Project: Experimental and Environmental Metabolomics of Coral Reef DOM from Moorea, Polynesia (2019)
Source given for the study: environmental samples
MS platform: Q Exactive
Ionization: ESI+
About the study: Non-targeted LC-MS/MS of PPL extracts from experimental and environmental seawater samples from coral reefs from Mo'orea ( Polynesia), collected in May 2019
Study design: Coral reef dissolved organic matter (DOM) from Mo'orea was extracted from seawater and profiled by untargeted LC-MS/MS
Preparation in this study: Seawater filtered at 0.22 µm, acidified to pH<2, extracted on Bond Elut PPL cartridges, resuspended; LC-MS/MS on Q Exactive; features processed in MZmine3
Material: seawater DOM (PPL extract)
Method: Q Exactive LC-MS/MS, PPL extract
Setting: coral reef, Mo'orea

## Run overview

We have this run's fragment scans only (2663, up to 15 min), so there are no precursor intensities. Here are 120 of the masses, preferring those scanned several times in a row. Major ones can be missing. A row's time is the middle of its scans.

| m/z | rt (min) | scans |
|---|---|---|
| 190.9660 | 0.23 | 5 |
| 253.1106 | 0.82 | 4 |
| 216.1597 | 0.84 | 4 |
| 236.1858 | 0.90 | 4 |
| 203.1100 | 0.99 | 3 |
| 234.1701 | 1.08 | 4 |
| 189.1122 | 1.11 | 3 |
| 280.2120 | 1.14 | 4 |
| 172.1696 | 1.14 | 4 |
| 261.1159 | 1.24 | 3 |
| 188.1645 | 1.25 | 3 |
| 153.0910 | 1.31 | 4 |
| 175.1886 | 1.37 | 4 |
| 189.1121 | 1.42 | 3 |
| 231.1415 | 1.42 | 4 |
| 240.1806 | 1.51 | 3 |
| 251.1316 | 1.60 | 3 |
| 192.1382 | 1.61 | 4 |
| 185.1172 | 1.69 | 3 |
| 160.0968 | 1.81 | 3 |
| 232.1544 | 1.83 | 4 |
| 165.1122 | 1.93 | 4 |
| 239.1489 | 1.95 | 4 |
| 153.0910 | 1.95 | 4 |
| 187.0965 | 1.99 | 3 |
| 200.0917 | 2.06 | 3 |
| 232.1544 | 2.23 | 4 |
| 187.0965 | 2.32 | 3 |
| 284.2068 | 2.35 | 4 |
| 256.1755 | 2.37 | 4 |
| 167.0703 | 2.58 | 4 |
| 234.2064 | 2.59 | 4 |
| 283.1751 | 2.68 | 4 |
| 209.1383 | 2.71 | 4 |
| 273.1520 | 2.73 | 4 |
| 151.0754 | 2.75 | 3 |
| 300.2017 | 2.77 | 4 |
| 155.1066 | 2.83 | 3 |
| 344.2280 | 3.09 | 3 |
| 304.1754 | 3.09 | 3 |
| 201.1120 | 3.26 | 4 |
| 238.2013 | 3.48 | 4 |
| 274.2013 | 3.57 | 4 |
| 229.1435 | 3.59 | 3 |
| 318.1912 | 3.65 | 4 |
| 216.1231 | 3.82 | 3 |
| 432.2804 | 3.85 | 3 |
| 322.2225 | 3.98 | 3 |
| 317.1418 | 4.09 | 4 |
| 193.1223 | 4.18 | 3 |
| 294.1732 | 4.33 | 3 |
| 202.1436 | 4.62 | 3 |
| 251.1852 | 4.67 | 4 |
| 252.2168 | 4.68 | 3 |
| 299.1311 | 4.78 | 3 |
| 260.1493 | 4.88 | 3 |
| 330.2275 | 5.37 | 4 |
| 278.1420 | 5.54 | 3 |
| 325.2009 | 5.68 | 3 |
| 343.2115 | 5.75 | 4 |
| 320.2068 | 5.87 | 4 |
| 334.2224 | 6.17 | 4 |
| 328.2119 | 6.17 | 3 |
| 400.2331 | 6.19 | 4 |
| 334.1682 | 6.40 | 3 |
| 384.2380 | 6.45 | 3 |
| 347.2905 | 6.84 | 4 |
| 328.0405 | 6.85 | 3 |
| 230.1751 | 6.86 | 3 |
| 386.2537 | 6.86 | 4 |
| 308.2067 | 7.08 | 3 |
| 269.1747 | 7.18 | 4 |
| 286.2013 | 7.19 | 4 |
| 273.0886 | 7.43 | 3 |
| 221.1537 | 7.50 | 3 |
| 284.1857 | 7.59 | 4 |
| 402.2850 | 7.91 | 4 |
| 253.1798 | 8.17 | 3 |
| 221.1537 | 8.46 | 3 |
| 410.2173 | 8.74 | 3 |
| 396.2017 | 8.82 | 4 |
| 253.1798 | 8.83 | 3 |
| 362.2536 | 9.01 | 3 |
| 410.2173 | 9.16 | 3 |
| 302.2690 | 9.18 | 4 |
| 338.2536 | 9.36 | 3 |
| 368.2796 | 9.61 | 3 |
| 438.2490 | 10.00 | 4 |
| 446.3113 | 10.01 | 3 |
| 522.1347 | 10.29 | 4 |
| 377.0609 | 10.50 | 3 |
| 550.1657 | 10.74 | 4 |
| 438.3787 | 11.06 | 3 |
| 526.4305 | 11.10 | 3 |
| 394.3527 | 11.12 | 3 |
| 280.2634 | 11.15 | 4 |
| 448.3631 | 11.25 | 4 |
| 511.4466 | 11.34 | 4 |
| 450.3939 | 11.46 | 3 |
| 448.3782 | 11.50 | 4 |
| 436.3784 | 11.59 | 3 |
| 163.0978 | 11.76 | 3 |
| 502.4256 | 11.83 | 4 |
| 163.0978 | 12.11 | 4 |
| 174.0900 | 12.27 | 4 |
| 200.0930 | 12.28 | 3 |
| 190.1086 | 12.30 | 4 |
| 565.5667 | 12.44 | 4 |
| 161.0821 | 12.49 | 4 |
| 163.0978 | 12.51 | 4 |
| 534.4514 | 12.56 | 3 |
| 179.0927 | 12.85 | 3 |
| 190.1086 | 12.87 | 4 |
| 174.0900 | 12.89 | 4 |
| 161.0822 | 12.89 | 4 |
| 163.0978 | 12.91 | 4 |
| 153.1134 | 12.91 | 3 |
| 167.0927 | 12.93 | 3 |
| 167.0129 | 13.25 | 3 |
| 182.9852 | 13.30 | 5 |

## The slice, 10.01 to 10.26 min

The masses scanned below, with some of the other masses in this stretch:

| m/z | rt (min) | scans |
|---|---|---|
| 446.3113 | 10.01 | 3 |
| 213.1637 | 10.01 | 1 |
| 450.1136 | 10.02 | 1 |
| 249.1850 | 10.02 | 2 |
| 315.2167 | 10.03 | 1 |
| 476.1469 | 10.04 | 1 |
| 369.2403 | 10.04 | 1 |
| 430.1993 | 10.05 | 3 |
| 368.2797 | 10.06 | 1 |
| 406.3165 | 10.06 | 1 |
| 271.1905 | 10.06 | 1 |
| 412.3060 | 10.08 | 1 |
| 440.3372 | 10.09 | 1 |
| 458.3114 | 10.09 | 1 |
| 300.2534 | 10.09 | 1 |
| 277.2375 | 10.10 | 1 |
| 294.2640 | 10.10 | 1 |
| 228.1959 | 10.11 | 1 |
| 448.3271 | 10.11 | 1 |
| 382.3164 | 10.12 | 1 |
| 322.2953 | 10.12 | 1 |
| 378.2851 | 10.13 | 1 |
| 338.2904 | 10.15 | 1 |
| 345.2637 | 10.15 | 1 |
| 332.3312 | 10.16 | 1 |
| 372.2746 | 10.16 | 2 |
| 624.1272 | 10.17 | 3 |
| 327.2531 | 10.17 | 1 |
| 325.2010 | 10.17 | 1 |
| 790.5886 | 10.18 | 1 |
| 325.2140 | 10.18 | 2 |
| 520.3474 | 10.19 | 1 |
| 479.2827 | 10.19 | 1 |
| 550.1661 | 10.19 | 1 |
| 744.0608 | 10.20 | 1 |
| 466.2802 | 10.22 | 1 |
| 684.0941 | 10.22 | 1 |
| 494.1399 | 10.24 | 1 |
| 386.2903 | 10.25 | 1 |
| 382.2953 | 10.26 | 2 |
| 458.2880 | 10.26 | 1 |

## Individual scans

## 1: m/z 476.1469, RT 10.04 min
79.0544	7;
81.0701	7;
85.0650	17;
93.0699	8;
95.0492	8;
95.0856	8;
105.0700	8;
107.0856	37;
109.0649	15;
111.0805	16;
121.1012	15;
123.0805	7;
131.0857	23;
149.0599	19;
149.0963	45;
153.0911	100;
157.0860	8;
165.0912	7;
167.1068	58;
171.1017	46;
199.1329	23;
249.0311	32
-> By mass alone: 171.1017 C9H15O3+, 167.1068 C10H15O2+, 153.0911 C9H13O2+, 149.0963 C10H13O+, 107.0856 C8H11+. Formula candidates: C23H27NO8P+ 0.35.

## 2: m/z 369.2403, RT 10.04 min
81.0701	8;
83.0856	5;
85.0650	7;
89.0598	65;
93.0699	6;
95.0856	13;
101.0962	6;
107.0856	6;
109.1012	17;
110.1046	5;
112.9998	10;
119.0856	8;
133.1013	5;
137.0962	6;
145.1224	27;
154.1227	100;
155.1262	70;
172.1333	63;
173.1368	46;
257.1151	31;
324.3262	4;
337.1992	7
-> By mass alone: 172.1333 C9H18NO2+, 154.1227 C9H16NO+, 145.1224 C8H17O2+, 109.1012 C8H13+, 89.0598 C4H9O2+.

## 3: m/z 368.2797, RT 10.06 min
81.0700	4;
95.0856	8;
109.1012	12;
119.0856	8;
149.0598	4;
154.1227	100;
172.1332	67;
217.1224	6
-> Composition C21H38NO4+; not identified further.

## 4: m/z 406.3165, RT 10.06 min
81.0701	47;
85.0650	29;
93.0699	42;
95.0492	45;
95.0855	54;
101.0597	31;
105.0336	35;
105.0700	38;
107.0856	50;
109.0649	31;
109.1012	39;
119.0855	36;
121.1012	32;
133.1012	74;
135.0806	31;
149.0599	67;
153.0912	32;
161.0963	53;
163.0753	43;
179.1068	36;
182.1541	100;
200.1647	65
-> Tentative composition C21H44NO6+. Another ion of the same compound would help confirm this.

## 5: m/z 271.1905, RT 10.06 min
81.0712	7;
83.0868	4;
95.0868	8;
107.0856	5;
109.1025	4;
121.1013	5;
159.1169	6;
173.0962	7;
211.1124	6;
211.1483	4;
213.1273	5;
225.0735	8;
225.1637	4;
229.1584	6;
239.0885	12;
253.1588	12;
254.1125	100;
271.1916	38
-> Composition C15H27O4+; not identified further. A better scan would help confirm this.

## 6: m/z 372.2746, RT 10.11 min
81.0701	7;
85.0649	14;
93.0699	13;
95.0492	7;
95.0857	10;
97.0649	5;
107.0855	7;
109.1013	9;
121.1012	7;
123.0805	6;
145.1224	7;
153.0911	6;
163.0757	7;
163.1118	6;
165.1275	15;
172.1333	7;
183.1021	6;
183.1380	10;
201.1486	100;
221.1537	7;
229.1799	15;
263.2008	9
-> Tentative composition C20H38NO5+.

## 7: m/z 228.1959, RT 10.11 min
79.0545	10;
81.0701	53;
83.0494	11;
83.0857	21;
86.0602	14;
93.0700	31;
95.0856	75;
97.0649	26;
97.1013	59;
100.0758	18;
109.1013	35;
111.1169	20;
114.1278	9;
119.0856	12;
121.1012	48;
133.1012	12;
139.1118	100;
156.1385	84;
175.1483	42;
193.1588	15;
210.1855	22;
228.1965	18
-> Composition C13H26NO2+; not identified further.

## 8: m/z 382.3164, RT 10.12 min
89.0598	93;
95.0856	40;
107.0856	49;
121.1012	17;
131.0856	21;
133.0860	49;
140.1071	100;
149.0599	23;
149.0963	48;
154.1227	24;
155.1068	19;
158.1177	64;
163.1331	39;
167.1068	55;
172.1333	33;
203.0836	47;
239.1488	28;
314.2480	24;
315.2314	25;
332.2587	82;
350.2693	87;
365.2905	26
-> Peaks explained: 167.1068 C10H15O2+, 158.1177 C8H16NO2+, 107.0856 C8H11+, 89.0598 C4H9O2+. Composition C19H44NO6+; not identified further. Class: Organooxygen compounds.

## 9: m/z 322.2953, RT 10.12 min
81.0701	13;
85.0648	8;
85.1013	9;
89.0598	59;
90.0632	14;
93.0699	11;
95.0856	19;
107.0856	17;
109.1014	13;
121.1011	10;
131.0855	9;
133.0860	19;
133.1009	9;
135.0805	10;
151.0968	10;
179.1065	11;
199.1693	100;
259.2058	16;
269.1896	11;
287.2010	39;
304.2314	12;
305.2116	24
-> Fragment formulas: 151.0968 C6H15O4+, 109.1014 C8H13+, 107.0856 C8H11+, 95.0856 C7H11+, 93.0699 C7H9+, 81.0701 C6H9+. Tentative composition C17H40NO4+. Some main peaks are unassigned, so the spectrum may be mixed.

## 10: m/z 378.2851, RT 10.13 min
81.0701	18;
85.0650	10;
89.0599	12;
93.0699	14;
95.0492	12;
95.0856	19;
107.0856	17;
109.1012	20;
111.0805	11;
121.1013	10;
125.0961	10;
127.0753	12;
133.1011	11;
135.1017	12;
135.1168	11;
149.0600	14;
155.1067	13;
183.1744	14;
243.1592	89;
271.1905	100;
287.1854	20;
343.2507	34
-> Composition C19H40NO6+; not identified further. A better scan would help confirm this.

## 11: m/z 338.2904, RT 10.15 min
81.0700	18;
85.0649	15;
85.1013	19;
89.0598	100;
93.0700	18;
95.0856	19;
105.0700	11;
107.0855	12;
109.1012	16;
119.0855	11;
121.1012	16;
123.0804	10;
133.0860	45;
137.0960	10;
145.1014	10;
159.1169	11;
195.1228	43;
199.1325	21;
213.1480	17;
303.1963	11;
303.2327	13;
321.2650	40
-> Mass differences fit NH3 to 321.2650. By mass alone: 95.0856 C7H11+, 93.0700 C7H9+, 89.0598 C4H9O2+, 85.1013 C6H13+, 81.0700 C6H9+.

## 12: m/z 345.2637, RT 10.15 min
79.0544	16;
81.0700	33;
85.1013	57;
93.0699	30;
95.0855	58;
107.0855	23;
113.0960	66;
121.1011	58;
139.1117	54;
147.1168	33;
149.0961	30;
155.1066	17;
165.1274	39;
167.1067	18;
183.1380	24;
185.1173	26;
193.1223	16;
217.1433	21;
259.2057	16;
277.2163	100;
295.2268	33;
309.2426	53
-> Mass differences fit 2 H2O to 309.2426. Tentatively the lipid FA 18:1;O3 methyl ester (C19H36O5, [M+H]+).

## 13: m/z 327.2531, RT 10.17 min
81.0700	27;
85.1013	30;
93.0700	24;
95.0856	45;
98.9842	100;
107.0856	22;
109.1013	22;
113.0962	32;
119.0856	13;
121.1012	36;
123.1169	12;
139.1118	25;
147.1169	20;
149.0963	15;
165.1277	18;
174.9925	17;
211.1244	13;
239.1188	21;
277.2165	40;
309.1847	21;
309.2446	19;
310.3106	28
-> Ion C19H35O4+, likely [M+H]+ of C19H34O4; structure open.

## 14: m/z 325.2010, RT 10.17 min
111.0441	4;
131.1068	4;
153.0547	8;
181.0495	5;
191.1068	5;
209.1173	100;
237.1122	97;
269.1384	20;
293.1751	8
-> Mass differences fit C4H8 to 269.1384. Ion C18H29O5+, likely [M+H]+ of C18H28O5; structure open.

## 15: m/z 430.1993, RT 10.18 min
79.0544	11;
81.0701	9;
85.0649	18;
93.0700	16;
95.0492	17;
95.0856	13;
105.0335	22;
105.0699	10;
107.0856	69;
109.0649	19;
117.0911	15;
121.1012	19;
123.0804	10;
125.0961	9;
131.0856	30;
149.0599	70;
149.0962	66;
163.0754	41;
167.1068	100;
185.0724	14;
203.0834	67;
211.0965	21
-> By mass alone: 167.1068 C10H15O2+, 149.0962 C10H13O+, 131.0856 C10H11+, 109.0649 C7H9O+, 107.0856 C8H11+. Formula candidates: C20H33NO7P+ 0.15.

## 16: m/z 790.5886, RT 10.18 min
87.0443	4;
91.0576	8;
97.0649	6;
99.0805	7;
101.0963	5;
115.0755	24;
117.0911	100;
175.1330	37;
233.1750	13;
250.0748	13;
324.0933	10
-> Likely CC(O)COC(C)COC(C)COC(C)COC(C)COC(C)COC(C)COC(C)COC(C)COC(C)COC(C)COC(C)COC(C)CO (C39H80O14, [M+NH4]+). Class: Organooxygen compounds.
Possible structures for C39H80O14 [M+NH4]+ (probability): CC(O)COC(C)COC(C)COC(C)COC(C)COC(C)COC(C)COC(C)COC(C)COC(C)COC(C)COC(C)COC(C)CO 0.74; something else 0.26

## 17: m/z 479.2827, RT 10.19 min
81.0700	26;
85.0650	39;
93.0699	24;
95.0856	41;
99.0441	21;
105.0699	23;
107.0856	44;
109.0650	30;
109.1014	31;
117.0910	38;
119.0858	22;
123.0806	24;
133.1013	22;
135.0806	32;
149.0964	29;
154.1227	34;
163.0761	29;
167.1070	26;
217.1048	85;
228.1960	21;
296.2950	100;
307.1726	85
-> By mass alone: 154.1227 C9H16NO+, 117.0910 C6H13O2+, 107.0856 C8H11+, 95.0856 C7H11+, 85.0650 C5H9O+.

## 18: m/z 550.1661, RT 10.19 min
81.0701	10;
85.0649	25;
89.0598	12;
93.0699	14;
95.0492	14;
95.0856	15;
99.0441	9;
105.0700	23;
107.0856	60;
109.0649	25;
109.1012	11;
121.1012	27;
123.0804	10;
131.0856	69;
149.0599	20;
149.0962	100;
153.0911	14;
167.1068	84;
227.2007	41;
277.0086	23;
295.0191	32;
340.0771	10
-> By mass alone: 167.1068 C10H15O2+, 149.0962 C10H13O+, 131.0856 C10H11+, 109.0649 C7H9O+, 107.0856 C8H11+.

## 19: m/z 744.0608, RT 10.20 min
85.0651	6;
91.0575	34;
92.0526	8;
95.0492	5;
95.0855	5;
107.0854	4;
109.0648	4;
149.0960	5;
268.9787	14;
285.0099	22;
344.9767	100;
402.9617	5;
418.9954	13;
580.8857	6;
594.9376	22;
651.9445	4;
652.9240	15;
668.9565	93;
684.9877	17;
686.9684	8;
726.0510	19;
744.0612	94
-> Mass differences fit H2O to 726.0510, C3H9N to 684.9877. By mass alone: 95.0492 C6H7O+, 85.0651 C5H9O+.

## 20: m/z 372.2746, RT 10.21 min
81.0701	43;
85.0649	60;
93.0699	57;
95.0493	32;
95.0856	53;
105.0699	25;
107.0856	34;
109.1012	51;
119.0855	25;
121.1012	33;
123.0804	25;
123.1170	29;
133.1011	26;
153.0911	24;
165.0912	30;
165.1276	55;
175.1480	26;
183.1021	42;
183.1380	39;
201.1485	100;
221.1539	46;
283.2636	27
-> Peaks explained: 201.1485 C11H21O3+, 85.0649 C5H9O+. Composition C20H38NO5+; not identified further.

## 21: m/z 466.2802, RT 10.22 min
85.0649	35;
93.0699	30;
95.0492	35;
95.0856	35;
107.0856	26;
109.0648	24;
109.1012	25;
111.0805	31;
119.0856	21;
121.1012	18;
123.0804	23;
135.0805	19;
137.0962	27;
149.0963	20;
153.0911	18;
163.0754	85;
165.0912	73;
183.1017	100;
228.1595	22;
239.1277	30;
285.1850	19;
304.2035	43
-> Fragment formulas: 183.1017 C10H15O3+, 165.0912 C10H13O2+, 163.0754 C10H11O2+, 85.0649 C5H9O+. Tentative composition C25H40NO7+.

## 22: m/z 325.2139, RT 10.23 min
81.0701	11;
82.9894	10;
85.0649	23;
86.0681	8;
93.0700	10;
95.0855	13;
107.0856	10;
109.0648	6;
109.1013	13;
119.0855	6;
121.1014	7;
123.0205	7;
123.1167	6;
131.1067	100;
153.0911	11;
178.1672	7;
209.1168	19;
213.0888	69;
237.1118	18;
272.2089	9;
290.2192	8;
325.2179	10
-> Tentative composition C15H34O5P+. A better scan would help confirm this.

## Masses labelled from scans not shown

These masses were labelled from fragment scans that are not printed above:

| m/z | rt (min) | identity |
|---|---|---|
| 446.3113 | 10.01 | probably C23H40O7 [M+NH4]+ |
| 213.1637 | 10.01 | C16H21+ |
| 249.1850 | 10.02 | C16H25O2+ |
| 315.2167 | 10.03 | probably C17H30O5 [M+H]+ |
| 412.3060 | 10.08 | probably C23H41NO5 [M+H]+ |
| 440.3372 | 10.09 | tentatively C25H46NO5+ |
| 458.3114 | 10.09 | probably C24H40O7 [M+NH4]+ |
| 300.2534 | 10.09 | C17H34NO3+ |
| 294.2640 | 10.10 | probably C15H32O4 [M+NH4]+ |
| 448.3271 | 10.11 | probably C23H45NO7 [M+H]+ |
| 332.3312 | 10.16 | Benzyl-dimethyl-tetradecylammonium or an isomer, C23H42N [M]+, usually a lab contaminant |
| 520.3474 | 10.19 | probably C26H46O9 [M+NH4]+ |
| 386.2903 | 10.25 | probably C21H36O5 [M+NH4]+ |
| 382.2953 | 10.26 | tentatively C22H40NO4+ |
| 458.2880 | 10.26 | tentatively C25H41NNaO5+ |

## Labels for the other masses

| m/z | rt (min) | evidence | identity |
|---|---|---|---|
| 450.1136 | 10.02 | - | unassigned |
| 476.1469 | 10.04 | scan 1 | unassigned |
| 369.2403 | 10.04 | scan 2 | unassigned |
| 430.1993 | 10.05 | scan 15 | unassigned |
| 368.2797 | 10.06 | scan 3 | C21H38NO4+ |
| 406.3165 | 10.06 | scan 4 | tentatively C21H44NO6+ |
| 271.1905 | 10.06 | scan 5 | probably C15H27O4+ |
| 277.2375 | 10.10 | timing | probably [M+H]+ of the molecule that gives 294.2640 (C15H32O4) |
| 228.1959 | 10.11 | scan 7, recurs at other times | C13H26NO2+ (perhaps background, or a peak's tail) |
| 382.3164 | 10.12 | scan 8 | C19H44NO6+ |
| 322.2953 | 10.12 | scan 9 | tentatively C17H40NO4+ (the spectrum may be mixed) |
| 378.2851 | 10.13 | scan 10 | probably C19H40NO6+ |
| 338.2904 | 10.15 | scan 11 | unassigned |
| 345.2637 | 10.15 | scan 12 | tentatively FA 18:1;O3 methyl ester, C19H36O5 [M+H]+ |
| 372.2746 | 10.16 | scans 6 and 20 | tentatively C20H38NO5+ |
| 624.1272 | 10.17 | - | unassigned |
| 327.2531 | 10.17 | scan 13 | probably C19H34O4 [M+H]+ |
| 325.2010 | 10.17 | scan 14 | probably C18H28O5 [M+H]+ |
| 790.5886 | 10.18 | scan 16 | likely CC(O)COC(C)COC(C)COC(C)COC(C)COC(C)COC(C)COC(C)COC(C)COC(C)COC(C)COC(C)COC(C)CO, C39H80O14 [M+NH4]+, usually a lab contaminant |
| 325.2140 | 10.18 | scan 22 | tentatively C15H34O5P+ |
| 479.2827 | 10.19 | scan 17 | unassigned |
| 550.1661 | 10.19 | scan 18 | unassigned |
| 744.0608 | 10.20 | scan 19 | unassigned |
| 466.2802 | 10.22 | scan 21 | tentatively C25H40NO7+ |
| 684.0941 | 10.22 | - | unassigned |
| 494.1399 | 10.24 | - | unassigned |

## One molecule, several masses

- At 10.10 min, 2 masses probably come from one molecule, C15H32O4: 294.2640 [M+NH4]+ and 277.2375 [M+H]+.